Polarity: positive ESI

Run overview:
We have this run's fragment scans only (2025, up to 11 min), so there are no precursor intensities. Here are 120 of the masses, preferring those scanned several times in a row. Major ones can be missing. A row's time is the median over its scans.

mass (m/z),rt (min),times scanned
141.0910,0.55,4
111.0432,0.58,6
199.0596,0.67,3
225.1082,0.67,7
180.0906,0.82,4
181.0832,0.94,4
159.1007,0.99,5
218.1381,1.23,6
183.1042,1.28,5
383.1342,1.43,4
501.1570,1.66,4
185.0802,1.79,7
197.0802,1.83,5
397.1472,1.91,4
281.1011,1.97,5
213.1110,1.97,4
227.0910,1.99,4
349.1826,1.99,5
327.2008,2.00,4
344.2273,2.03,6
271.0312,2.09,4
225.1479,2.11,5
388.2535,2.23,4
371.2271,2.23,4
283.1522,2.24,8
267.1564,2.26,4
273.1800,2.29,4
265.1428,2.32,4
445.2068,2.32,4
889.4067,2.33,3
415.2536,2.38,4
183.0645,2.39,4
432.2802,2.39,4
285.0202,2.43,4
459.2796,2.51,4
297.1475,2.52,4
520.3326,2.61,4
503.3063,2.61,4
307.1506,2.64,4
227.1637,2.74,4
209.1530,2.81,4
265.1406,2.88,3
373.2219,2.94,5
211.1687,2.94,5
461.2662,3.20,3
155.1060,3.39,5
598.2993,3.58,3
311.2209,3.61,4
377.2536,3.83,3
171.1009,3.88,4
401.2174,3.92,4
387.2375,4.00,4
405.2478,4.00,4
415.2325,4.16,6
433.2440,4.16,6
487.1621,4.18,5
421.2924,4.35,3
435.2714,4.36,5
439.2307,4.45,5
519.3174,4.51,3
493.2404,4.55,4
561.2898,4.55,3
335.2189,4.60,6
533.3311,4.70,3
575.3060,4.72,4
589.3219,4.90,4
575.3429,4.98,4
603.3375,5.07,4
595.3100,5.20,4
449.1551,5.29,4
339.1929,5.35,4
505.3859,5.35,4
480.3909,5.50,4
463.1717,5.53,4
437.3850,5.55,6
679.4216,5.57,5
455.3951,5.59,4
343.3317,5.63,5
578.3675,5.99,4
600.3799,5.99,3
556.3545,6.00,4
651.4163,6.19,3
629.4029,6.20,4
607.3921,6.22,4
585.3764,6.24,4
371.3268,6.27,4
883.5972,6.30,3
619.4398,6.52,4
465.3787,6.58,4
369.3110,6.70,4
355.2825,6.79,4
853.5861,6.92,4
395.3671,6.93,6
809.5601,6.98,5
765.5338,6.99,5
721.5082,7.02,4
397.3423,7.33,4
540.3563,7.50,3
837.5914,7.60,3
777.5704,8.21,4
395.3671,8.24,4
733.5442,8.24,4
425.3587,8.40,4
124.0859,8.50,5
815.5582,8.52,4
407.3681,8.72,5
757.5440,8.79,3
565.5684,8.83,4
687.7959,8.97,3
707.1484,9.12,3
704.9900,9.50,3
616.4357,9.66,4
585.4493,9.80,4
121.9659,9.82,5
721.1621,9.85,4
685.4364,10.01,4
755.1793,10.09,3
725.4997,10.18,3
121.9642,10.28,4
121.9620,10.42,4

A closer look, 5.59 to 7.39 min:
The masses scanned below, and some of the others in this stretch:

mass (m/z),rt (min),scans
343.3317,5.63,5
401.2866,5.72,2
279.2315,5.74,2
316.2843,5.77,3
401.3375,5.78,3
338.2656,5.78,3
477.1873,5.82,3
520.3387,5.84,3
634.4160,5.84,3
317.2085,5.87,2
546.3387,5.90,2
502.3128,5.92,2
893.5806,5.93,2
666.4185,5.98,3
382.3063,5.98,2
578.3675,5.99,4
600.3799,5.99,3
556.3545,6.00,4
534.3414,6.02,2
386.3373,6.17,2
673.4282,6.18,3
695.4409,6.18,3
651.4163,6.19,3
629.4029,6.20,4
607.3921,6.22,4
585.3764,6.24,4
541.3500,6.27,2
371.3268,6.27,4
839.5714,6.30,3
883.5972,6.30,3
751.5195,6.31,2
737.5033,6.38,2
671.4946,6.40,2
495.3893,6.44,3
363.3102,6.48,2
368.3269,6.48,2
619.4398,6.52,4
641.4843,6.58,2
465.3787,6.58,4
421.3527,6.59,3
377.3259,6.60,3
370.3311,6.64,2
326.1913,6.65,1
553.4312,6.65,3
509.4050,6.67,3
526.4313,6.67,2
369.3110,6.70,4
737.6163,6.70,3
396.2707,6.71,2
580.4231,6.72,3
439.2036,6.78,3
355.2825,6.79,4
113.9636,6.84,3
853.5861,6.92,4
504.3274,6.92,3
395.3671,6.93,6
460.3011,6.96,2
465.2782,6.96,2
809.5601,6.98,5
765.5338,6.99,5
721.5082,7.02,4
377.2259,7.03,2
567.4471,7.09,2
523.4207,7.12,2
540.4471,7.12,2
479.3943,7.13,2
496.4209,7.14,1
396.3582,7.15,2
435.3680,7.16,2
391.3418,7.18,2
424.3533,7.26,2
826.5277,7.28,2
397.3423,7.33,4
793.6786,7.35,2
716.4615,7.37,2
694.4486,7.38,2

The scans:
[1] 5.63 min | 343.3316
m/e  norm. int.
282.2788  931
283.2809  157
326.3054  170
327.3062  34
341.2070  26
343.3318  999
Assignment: Ion C20H43N2O2+, likely [M+H]+ of C20H42N2O2; structure open.
Assigned peaks:
282.2788 = C18H36NO+ loss of C2H7NO
326.3054 = C20H40NO2+ loss of NH3
343.3318 = C20H43N2O2+ (precursor)

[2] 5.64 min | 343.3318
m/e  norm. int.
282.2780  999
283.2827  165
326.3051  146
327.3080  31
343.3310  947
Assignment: Ion C20H43N2O2+, likely [M+H]+ of C20H42N2O2; structure open.
Assigned peaks:
282.2780 = C18H36NO+ loss of C2H7NO
326.3051 = C20H40NO2+ loss of NH3
343.3310 = C20H43N2O2+ (precursor)

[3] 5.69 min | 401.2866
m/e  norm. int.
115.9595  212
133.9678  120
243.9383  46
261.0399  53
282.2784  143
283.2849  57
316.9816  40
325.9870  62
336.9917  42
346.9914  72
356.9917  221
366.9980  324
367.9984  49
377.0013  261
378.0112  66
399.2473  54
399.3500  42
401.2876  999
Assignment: The ion is C20H42NaO6+. This ion alone may not settle the call.

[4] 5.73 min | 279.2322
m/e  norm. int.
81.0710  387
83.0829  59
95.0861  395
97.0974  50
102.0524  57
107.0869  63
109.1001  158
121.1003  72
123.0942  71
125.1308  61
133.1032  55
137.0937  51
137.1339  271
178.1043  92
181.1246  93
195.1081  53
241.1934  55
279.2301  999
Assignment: The ion is C18H31O2+.

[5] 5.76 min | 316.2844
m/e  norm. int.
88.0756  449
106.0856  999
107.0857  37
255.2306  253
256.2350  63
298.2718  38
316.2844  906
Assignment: Likely N,N-bis(2-hydroxyethyl)tetradecanamide, CCCCCCCCCCCCCC(=O)N(CCO)CCO or a close isomer (C18H37NO3, [M+H]+). Likely class: Fatty Acyls.
Assigned peaks:
88.0756 = C4H10NO+
106.0856 = C4H12NO2+
255.2306 = C16H31O2+ loss of C2H7NO
316.2844 = C18H38NO3+ (precursor)

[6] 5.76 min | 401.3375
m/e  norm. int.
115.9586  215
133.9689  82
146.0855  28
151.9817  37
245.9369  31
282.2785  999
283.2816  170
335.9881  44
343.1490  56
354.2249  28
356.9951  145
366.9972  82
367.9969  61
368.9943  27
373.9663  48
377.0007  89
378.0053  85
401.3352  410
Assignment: Ion C22H45N2O4+, likely [M+H]+ of C22H44N2O4; structure open. Likely class: Carboxylic acids and derivatives. This scan alone may not settle the call.
Ranked candidates for C22H44N2O4 [M+H]+:
47% CCCCCCCCCCCCCCCC(=O)NCCN(CCO)CC(=O)O
53% not listed
Assigned peaks:
282.2785 = C18H36NO+
401.3352 = C22H45N2O4+ (precursor)

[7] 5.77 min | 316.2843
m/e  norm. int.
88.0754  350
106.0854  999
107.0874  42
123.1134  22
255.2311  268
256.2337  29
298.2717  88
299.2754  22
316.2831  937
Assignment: Likely N,N-bis(2-hydroxyethyl)tetradecanamide, CCCCCCCCCCCCCC(=O)N(CCO)CCO or a close isomer (C18H37NO3, [M+H]+). Likely class: Fatty Acyls.
Assigned peaks:
88.0754 = C4H10NO+
106.0854 = C4H12NO2+
255.2311 = C16H31O2+ loss of C2H7NO
298.2717 = C18H36NO2+ loss of H2O
316.2831 = C18H38NO3+ (precursor)

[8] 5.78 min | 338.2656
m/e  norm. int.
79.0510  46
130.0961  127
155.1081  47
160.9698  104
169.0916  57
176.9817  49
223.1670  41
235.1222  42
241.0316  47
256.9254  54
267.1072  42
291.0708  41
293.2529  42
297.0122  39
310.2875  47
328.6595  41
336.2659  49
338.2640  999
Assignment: Comes out with scan 5, and the two masses fit one molecule, C18H37NO3, as [M+H]+ there and [M+Na]+ here. That would make the ion C18H37NNaO3+.

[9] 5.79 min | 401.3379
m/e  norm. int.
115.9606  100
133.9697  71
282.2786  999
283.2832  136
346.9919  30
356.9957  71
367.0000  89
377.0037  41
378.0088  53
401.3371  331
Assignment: [M+H]+ of C22H44N2O4; a weak lead is CCCCCCCCCCCCCCCC(=O)NCCN(CCO)CC(=O)O or something close to it. Likely class: Carboxylic acids and derivatives. This scan alone may not settle the call.
Assigned peaks:
282.2786 = C18H36NO+
401.3371 = C22H45N2O4+ (precursor)

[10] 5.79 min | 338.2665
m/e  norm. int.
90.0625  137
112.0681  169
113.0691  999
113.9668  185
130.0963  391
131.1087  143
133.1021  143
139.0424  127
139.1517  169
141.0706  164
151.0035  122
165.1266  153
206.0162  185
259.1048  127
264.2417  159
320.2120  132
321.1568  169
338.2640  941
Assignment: Elutes with scan 5, and the two masses fit one molecule, C18H37NO3, as [M+H]+ there and [M+Na]+ here. So this ion is probably C18H37NNaO3+.

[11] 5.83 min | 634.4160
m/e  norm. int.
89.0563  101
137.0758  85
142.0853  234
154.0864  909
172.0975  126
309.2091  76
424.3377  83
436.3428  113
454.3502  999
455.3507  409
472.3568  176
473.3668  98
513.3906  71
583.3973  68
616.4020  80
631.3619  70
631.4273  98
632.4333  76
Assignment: Neutral losses: C6H12O6 to 454.3502.

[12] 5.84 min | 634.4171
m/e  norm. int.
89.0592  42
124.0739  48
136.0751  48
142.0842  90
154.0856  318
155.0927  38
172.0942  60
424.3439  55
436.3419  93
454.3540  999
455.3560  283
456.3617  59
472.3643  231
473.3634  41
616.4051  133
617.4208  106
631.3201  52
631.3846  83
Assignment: Neutral losses: H2O to 616.4051, C6H10O5 to 472.3643, C6H12O6 to 454.3540. By mass alone: 154.0856 C8H12NO2+.

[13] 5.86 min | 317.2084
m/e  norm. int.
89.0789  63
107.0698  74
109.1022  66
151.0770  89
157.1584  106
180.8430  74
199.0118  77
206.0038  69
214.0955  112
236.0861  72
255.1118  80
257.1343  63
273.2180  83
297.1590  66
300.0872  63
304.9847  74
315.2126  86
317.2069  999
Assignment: Best ion formula, uncertain: C18H30NaO3+. This scan alone may not settle the call.

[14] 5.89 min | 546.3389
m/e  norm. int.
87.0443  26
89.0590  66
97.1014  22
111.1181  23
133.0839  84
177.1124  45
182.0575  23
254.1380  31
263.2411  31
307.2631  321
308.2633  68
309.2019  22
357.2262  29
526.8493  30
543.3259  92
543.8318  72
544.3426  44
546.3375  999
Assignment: By mass alone: 97.1014 C7H13+, 89.0590 C4H9O2+, 87.0443 C4H7O2+. Possible markers: 89.0590 (polyethylene glycol unit).

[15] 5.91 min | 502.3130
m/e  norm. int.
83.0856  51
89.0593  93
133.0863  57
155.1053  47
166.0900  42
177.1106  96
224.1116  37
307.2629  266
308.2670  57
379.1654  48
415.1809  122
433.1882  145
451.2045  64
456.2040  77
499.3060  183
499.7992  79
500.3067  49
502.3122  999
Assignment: Best ion formula, uncertain: C27H45NNaO6+. This scan alone may not settle the call.

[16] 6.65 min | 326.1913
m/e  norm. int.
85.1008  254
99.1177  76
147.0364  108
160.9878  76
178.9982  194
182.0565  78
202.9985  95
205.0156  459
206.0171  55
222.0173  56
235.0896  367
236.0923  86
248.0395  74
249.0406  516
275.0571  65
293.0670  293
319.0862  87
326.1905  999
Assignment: By mass alone: 85.1008 C6H13+.

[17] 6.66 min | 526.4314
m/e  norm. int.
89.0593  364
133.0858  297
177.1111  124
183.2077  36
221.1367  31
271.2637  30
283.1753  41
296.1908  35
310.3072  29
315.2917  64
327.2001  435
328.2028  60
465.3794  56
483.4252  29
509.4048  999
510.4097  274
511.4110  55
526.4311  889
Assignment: Ion C27H60NO8+, likely [M+NH4]+ of C27H56O8; structure open. Likely class: Organooxygen compounds.
Ranked candidates for C27H56O8 [M+NH4]+:
23% CCCCCCCCCCCCCOCCOCCOCCOCCOCCOCCOCCO
16% CC(C)CCCCCCCCCCOCCOCCOCCOCCOCCOCCOCCO
61% not listed
Assigned peaks:
327.2001 = C14H31O8+
509.4048 = C27H57O8+ loss of NH3
526.4311 = C27H60NO8+ (precursor)

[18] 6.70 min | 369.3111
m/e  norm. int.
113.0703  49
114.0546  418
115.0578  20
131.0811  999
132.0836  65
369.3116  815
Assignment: Best ion formula, uncertain: C21H41N2O3+.
Assigned peaks:
113.0703 = C5H9N2O+
114.0546 = C5H8NO2+
131.0811 = C5H11N2O2+
369.3116 = C21H41N2O3+ (precursor)

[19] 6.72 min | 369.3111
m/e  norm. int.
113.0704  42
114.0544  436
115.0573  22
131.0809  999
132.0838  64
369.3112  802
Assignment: Best ion formula, uncertain: C21H41N2O3+.
Assigned peaks:
113.0704 = C5H9N2O+
114.0544 = C5H8NO2+
131.0809 = C5H11N2O2+
369.3112 = C21H41N2O3+ (precursor)

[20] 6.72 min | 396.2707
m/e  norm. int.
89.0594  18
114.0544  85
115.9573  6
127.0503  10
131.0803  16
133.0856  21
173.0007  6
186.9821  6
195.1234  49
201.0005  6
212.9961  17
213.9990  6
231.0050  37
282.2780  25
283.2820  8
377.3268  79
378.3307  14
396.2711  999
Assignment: By mass alone: 133.0856 C6H13O3+, 131.0803 C5H11N2O2+, 114.0544 C5H8NO2+, 89.0594 C4H9O2+. Possible markers: 133.0856 (polyethylene glycol unit), 89.0594 (polyethylene glycol unit).

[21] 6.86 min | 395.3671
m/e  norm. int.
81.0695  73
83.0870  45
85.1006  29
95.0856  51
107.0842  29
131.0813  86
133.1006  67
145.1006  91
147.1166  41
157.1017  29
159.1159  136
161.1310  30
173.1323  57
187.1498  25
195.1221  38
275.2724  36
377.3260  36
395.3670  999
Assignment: The ion is C29H47+. Likely class: Steroids and steroid derivatives.
Ranked candidates for C29H50O2 [M+H-2H2O]+:
31% Ikshusterol, CCC(CCC(C)C1CCC2C3C(O)C=C4CC(O)CCC4(C)C3CCC12C)C(C)C
3% CC(C)C(C)CCCC(C)C1CCC2C3C(O)C=C4CC(O)CCC4(C)C3CCC12C (in silico)
66% not listed
Assigned peaks:
81.0695 = C6H9+
85.1006 = C6H13+
95.0856 = C7H11+
107.0842 = C8H11+
133.1006 = C10H13+
145.1006 = C11H13+
147.1166 = C11H15+
159.1159 = C12H15+
161.1310 = C12H17+
173.1323 = C13H17+
275.2724 = C20H35+
395.3670 = C29H47+ (precursor)

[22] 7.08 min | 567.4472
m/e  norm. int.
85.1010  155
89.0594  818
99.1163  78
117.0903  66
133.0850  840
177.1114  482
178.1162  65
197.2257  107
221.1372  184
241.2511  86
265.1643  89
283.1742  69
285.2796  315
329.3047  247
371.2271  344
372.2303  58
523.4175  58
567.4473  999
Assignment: Ion C30H63O9+, likely [M+H]+ of C30H62O9; structure open. Likely class: Organooxygen compounds.
Ranked candidates for C30H62O9 [M+H]+:
49% CCCCCCCCCCCCCCOCCOCCOCCOCCOCCOCCOCCOCCO
51% not listed
Assigned peaks:
85.1010 = C6H13+
89.0594 = C4H9O2+
99.1163 = C7H15+
117.0903 = C6H13O2+
133.0850 = C6H13O3+
177.1114 = C8H17O4+
197.2257 = C14H29+
221.1372 = C10H21O5+
241.2511 = C16H33O+
265.1643 = C12H25O6+
283.1742 = C12H27O7+
329.3047 = C20H41O3+
371.2271 = C16H35O9+
523.4175 = C28H59O8+ loss of C2H4O
567.4473 = C30H63O9+ (precursor)

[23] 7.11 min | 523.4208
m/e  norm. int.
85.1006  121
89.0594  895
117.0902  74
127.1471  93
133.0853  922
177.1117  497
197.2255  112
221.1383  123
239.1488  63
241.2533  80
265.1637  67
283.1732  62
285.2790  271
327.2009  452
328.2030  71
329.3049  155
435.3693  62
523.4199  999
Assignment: Ion C28H59O8+, likely [M+H]+ of C28H58O8; structure open. Likely class: Organooxygen compounds.
Ranked candidates for C28H58O8 [M+H]+:
45% CCCCCCCCCCCCCCOCCOCCOCCOCCOCCOCCOCCO
55% not listed
Assigned peaks:
85.1006 = C6H13+
117.0902 = C6H13O2+
127.1471 = C9H19+
197.2255 = C14H29+
239.1488 = C10H23O6+
265.1637 = C12H25O6+
283.1732 = C12H27O7+
327.2009 = C14H31O8+
329.3049 = C20H41O3+
523.4199 = C28H59O8+ (precursor)

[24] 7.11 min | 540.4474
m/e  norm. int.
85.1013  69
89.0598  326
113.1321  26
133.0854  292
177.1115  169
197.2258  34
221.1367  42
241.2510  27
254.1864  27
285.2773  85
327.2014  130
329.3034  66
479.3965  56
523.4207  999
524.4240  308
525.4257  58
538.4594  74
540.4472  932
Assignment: Appears at about the same time as scan 23, and together they fit one molecule, C28H58O8, as [M+H]+ there and [M+NH4]+ here. The ion is then C28H62NO8+.
Ranked candidates for C28H58O8 [M+NH4]+:
52% CCCCCCCCCCCCCCOCCOCCOCCOCCOCCOCCOCCO
48% not listed
Assigned peaks:
85.1013 = C6H13+
285.2773 = C18H37O2+
327.2014 = C14H31O8+
523.4207 = C28H59O8+ loss of NH3
540.4472 = C28H62NO8+ (precursor)

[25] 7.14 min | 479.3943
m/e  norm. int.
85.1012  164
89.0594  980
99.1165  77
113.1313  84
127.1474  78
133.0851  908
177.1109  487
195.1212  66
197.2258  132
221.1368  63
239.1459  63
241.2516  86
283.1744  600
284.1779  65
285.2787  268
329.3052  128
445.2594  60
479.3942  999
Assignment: Ion C26H55O7+, likely [M+H]+ of C26H54O7; structure open. Likely class: Organooxygen compounds.
Ranked candidates for C26H54O7 [M+H]+:
47% 3,6,9,12,15,18-Hexaoxadotriacontan-1-ol, CCCCCCCCCCCCCCOCCOCCOCCOCCOCCOCCO
53% not listed
Assigned peaks:
85.1012 = C6H13+
99.1165 = C7H15+
113.1313 = C8H17+
127.1474 = C9H19+
195.1212 = C8H19O5+
197.2258 = C14H29+
241.2516 = C16H33O+
283.1744 = C12H27O7+
285.2787 = C18H37O2+
479.3942 = C26H55O7+ (precursor)

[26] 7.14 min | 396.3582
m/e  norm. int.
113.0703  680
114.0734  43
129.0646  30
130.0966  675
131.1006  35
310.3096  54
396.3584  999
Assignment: Ion C23H46N3O2+, likely [M+H]+ of C23H45N3O2; structure open.
Ranked candidates for C23H45N3O2 [M+H]+:
20% CCCCCCCCCCCCCCCCCC(=O)NCCN1CCNC1=O (in silico)
80% not listed
Assigned peaks:
113.0703 = C5H9N2O+
129.0646 = C5H9N2O2+
130.0966 = C5H12N3O+
310.3096 = C20H40NO+ loss of C3H6N2O
396.3584 = C23H46N3O2+ (precursor)

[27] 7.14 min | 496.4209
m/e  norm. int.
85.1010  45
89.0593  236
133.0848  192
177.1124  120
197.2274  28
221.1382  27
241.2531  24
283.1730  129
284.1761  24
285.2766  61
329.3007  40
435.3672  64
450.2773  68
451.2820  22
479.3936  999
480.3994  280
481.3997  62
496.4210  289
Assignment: Appears at about the same time as scan 25, and the two masses fit one molecule, C26H54O7, as [M+H]+ there and [M+NH4]+ here. [M+NH4]+ of C26H54O7; a weak lead is 3,6,9,12,15,18-Hexaoxadotriacontan-1-ol, CCCCCCCCCCCCCCOCCOCCOCCOCCOCCOCCO or something close to it. Likely class: Organooxygen compounds.
Assigned peaks:
85.1010 = C6H13+
283.1730 = C12H27O7+
435.3672 = C24H51O6+ loss of C2H7NO
479.3936 = C26H55O7+ loss of NH3
496.4210 = C26H58NO7+ (precursor)

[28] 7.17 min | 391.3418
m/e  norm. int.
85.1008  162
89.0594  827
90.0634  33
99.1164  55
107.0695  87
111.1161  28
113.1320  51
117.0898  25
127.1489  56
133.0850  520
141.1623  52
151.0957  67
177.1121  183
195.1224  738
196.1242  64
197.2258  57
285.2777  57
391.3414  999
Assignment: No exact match. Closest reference: 3,6,9,12-Tetraoxatetracosan-1-ol, CCCCCCCCCCCCOCCOCCOCCOCCO ([M+H]+ 363.3105), shifted by +28.0313 (+C2H4). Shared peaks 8, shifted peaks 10. That gives C22H46O5 ([M+H]+). Probably C2H4 more (chain two carbons longer, or two methyls); the site is not known. The link is tentative.
Assigned peaks:
85.1008 = C6H13+
99.1164 = C7H15+
107.0695 = C4H11O3+
111.1161 = C8H15+
113.1320 = C8H17+
117.0898 = C6H13O2+
141.1623 = C10H21+
151.0957 = C6H15O4+
195.1224 = C8H19O5+
197.2258 = C14H29+
285.2777 = C18H37O2+
391.3414 = C22H47O5+ (precursor)

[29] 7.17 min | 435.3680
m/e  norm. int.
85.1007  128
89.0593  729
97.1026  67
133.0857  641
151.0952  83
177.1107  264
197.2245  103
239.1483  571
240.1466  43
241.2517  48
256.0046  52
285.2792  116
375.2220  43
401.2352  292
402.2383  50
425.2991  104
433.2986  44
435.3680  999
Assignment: Ion C24H51O6+, likely [M+H]+ of C24H50O6; structure open. Likely class: Organooxygen compounds.
Ranked candidates for C24H50O6 [M+H]+:
47% CCCCCCCCCCCCCCOCCOCCOCCOCCOCCO
53% not listed
Assigned peaks:
85.1007 = C6H13+
151.0952 = C6H15O4+
239.1483 = C10H23O6+
241.2517 = C16H33O+
435.3680 = C24H51O6+ (precursor)

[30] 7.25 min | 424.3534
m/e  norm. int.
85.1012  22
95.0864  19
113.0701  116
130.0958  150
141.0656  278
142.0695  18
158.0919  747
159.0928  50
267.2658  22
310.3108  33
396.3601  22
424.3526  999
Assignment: The ion is C24H46N3O3+.
Assigned peaks:
113.0701 = C5H9N2O+
141.0656 = C6H9N2O2+
158.0919 = C6H12N3O2+
424.3526 = C24H46N3O3+ (precursor)

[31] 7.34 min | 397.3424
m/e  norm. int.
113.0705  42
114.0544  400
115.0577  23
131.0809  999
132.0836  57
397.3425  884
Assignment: Best ion formula, uncertain: C23H45N2O3+.
Assigned peaks:
113.0705 = C5H9N2O+
114.0544 = C5H8NO2+
131.0809 = C5H11N2O2+
397.3425 = C23H45N2O3+ (precursor)

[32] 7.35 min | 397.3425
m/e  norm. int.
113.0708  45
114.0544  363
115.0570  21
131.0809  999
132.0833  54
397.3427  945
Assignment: Best ion formula, uncertain: C23H45N2O3+.
Assigned peaks:
113.0708 = C5H9N2O+
114.0544 = C5H8NO2+
131.0809 = C5H11N2O2+
397.3427 = C23H45N2O3+ (precursor)

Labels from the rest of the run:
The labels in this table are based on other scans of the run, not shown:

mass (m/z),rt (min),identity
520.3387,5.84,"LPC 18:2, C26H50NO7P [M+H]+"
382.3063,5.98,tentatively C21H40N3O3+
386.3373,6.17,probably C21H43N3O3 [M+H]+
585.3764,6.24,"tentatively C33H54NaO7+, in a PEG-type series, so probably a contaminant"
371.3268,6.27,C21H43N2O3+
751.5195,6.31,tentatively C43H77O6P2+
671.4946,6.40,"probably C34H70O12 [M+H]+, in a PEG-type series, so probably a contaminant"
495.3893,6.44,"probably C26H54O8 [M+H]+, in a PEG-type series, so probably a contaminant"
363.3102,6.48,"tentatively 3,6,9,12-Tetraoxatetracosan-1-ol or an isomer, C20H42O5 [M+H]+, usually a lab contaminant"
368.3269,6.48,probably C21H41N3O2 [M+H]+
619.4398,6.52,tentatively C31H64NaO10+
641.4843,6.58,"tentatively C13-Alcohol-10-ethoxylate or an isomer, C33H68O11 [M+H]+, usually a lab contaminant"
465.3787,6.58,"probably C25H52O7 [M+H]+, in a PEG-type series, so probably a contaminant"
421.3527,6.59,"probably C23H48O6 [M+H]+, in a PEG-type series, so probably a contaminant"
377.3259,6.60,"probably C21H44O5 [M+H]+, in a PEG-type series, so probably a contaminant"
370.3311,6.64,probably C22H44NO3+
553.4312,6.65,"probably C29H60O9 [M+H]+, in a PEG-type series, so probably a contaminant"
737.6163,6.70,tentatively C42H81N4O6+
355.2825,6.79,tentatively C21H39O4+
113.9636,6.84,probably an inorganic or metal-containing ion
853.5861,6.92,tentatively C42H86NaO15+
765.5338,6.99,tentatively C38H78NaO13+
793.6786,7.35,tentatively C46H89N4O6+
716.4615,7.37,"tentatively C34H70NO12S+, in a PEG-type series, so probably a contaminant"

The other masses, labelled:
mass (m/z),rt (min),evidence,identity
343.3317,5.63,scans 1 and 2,probably C20H42N2O2 [M+H]+
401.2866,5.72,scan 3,probably C20H42NaO6+
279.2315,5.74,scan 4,probably C18H31O2+
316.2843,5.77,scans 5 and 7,"likely N,N-bis(2-hydroxyethyl)tetradecanamide or an isomer, C18H37NO3 [M+H]+, usually a lab contaminant"
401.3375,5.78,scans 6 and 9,"tentatively CCCCCCCCCCCCCCCC(=O)NCCN(CCO)CC(=O)O or an isomer, C22H44N2O4 [M+H]+, usually a lab contaminant"
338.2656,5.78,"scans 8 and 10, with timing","probably [M+Na]+ of the molecule that gives 316.2843 (likely N,N-bis(2-hydroxyethyl)tetradecanamide or an isomer), usually a lab contaminant"
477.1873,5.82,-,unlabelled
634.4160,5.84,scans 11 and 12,unlabelled
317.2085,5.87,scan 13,tentatively C18H30NaO3+
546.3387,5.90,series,"probably an ethoxylated polymer, one of a series 44.026 Da apart in neutral mass"
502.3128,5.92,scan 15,"tentatively C27H45NNaO6+, in a PEG-type series, so probably a contaminant"
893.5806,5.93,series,"probably an ethoxylated polymer, one of a series 44.026 Da apart in neutral mass"
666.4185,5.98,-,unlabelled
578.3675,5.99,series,"probably an ethoxylated polymer, one of a series 44.026 Da apart in neutral mass"
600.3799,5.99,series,"probably an ethoxylated polymer, one of a series 44.026 Da apart in neutral mass"
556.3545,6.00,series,"probably an ethoxylated polymer, one of a series 44.026 Da apart in neutral mass"
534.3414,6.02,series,"probably an ethoxylated polymer, one of a series 44.026 Da apart in neutral mass"
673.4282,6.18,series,"probably an ethoxylated polymer, one of a series 44.026 Da apart in neutral mass"
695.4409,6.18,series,"probably an ethoxylated polymer, one of a series 44.026 Da apart in neutral mass"
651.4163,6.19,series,"probably an ethoxylated polymer, one of a series 44.026 Da apart in neutral mass"
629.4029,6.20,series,"probably an ethoxylated polymer, one of a series 44.026 Da apart in neutral mass"
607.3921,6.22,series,"probably an ethoxylated polymer, one of a series 44.026 Da apart in neutral mass"
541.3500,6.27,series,"probably an ethoxylated polymer, one of a series 44.026 Da apart in neutral mass"
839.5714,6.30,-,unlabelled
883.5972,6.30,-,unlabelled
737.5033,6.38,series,"probably an ethoxylated polymer, one of a series 44.026 Da apart in neutral mass"
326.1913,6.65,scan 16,unlabelled
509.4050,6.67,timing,probably [M+H]+ of the molecule that gives 526.4313 (C27H56O8)
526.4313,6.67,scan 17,probably C27H56O8 [M+NH4]+
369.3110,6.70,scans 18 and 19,tentatively C21H41N2O3+
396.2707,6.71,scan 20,unlabelled
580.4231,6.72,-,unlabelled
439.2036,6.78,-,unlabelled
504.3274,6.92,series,"probably an ethoxylated polymer, one of a series 44.026 Da apart in neutral mass"
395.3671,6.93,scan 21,C29H47+
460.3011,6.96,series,"probably an ethoxylated polymer, one of a series 44.026 Da apart in neutral mass"
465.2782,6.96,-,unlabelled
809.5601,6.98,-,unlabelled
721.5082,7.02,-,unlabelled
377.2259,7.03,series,"probably an ethoxylated polymer, one of a series 44.026 Da apart in neutral mass"
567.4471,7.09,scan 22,"probably C30H62O9 [M+H]+, in a PEG-type series, so probably a contaminant"
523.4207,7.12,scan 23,"probably C28H58O8 [M+H]+, in a PEG-type series, so probably a contaminant"
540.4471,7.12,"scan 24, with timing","probably [M+NH4]+ of the molecule that gives 523.4207 (C28H58O8), in a PEG-type series, so probably a contaminant"
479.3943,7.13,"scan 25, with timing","probably [M+H]+ of the molecule that gives 496.4209 (tentatively 3,6,9,12,15,18-Hexaoxadotriacontan-1-ol or an isomer), usually a lab contaminant"
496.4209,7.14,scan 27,"tentatively 3,6,9,12,15,18-Hexaoxadotriacontan-1-ol or an isomer, C26H54O7 [M+NH4]+, usually a lab contaminant"
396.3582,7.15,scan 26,probably C23H45N3O2 [M+H]+
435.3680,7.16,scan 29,"probably C24H50O6 [M+H]+, in a PEG-type series, so probably a contaminant"
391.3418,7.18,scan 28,"probably C22H46O5 [M+H]+, in a PEG-type series, so probably a contaminant"
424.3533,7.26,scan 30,C24H46N3O3+
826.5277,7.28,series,"probably an ethoxylated polymer, one of a series 44.026 Da apart in neutral mass"
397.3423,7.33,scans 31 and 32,tentatively C23H45N2O3+
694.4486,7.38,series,"probably an ethoxylated polymer, one of a series 44.026 Da apart in neutral mass"

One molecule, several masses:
- At 5.77 min, 2 masses probably come from one molecule, likely N,N-bis(2-hydroxyethyl)tetradecanamide or an isomer (C18H37NO3), usually a lab contaminant: 316.2843 [M+H]+ and 338.2656 [M+Na]+.
- At 6.67 min, 2 masses probably come from one molecule, C27H56O8: 526.4313 [M+NH4]+ and 509.4050 [M+H]+.
- At 7.12 min, 2 masses probably come from one molecule, C28H58O8, in a PEG-type series, so probably a contaminant: 523.4207 [M+H]+ and 540.4471 [M+NH4]+.
- At 7.14 min, 2 masses probably come from one molecule, tentatively 3,6,9,12,15,18-Hexaoxadotriacontan-1-ol or an isomer (C26H54O7), usually a lab contaminant: 496.4209 [M+NH4]+ and 479.3943 [M+H]+.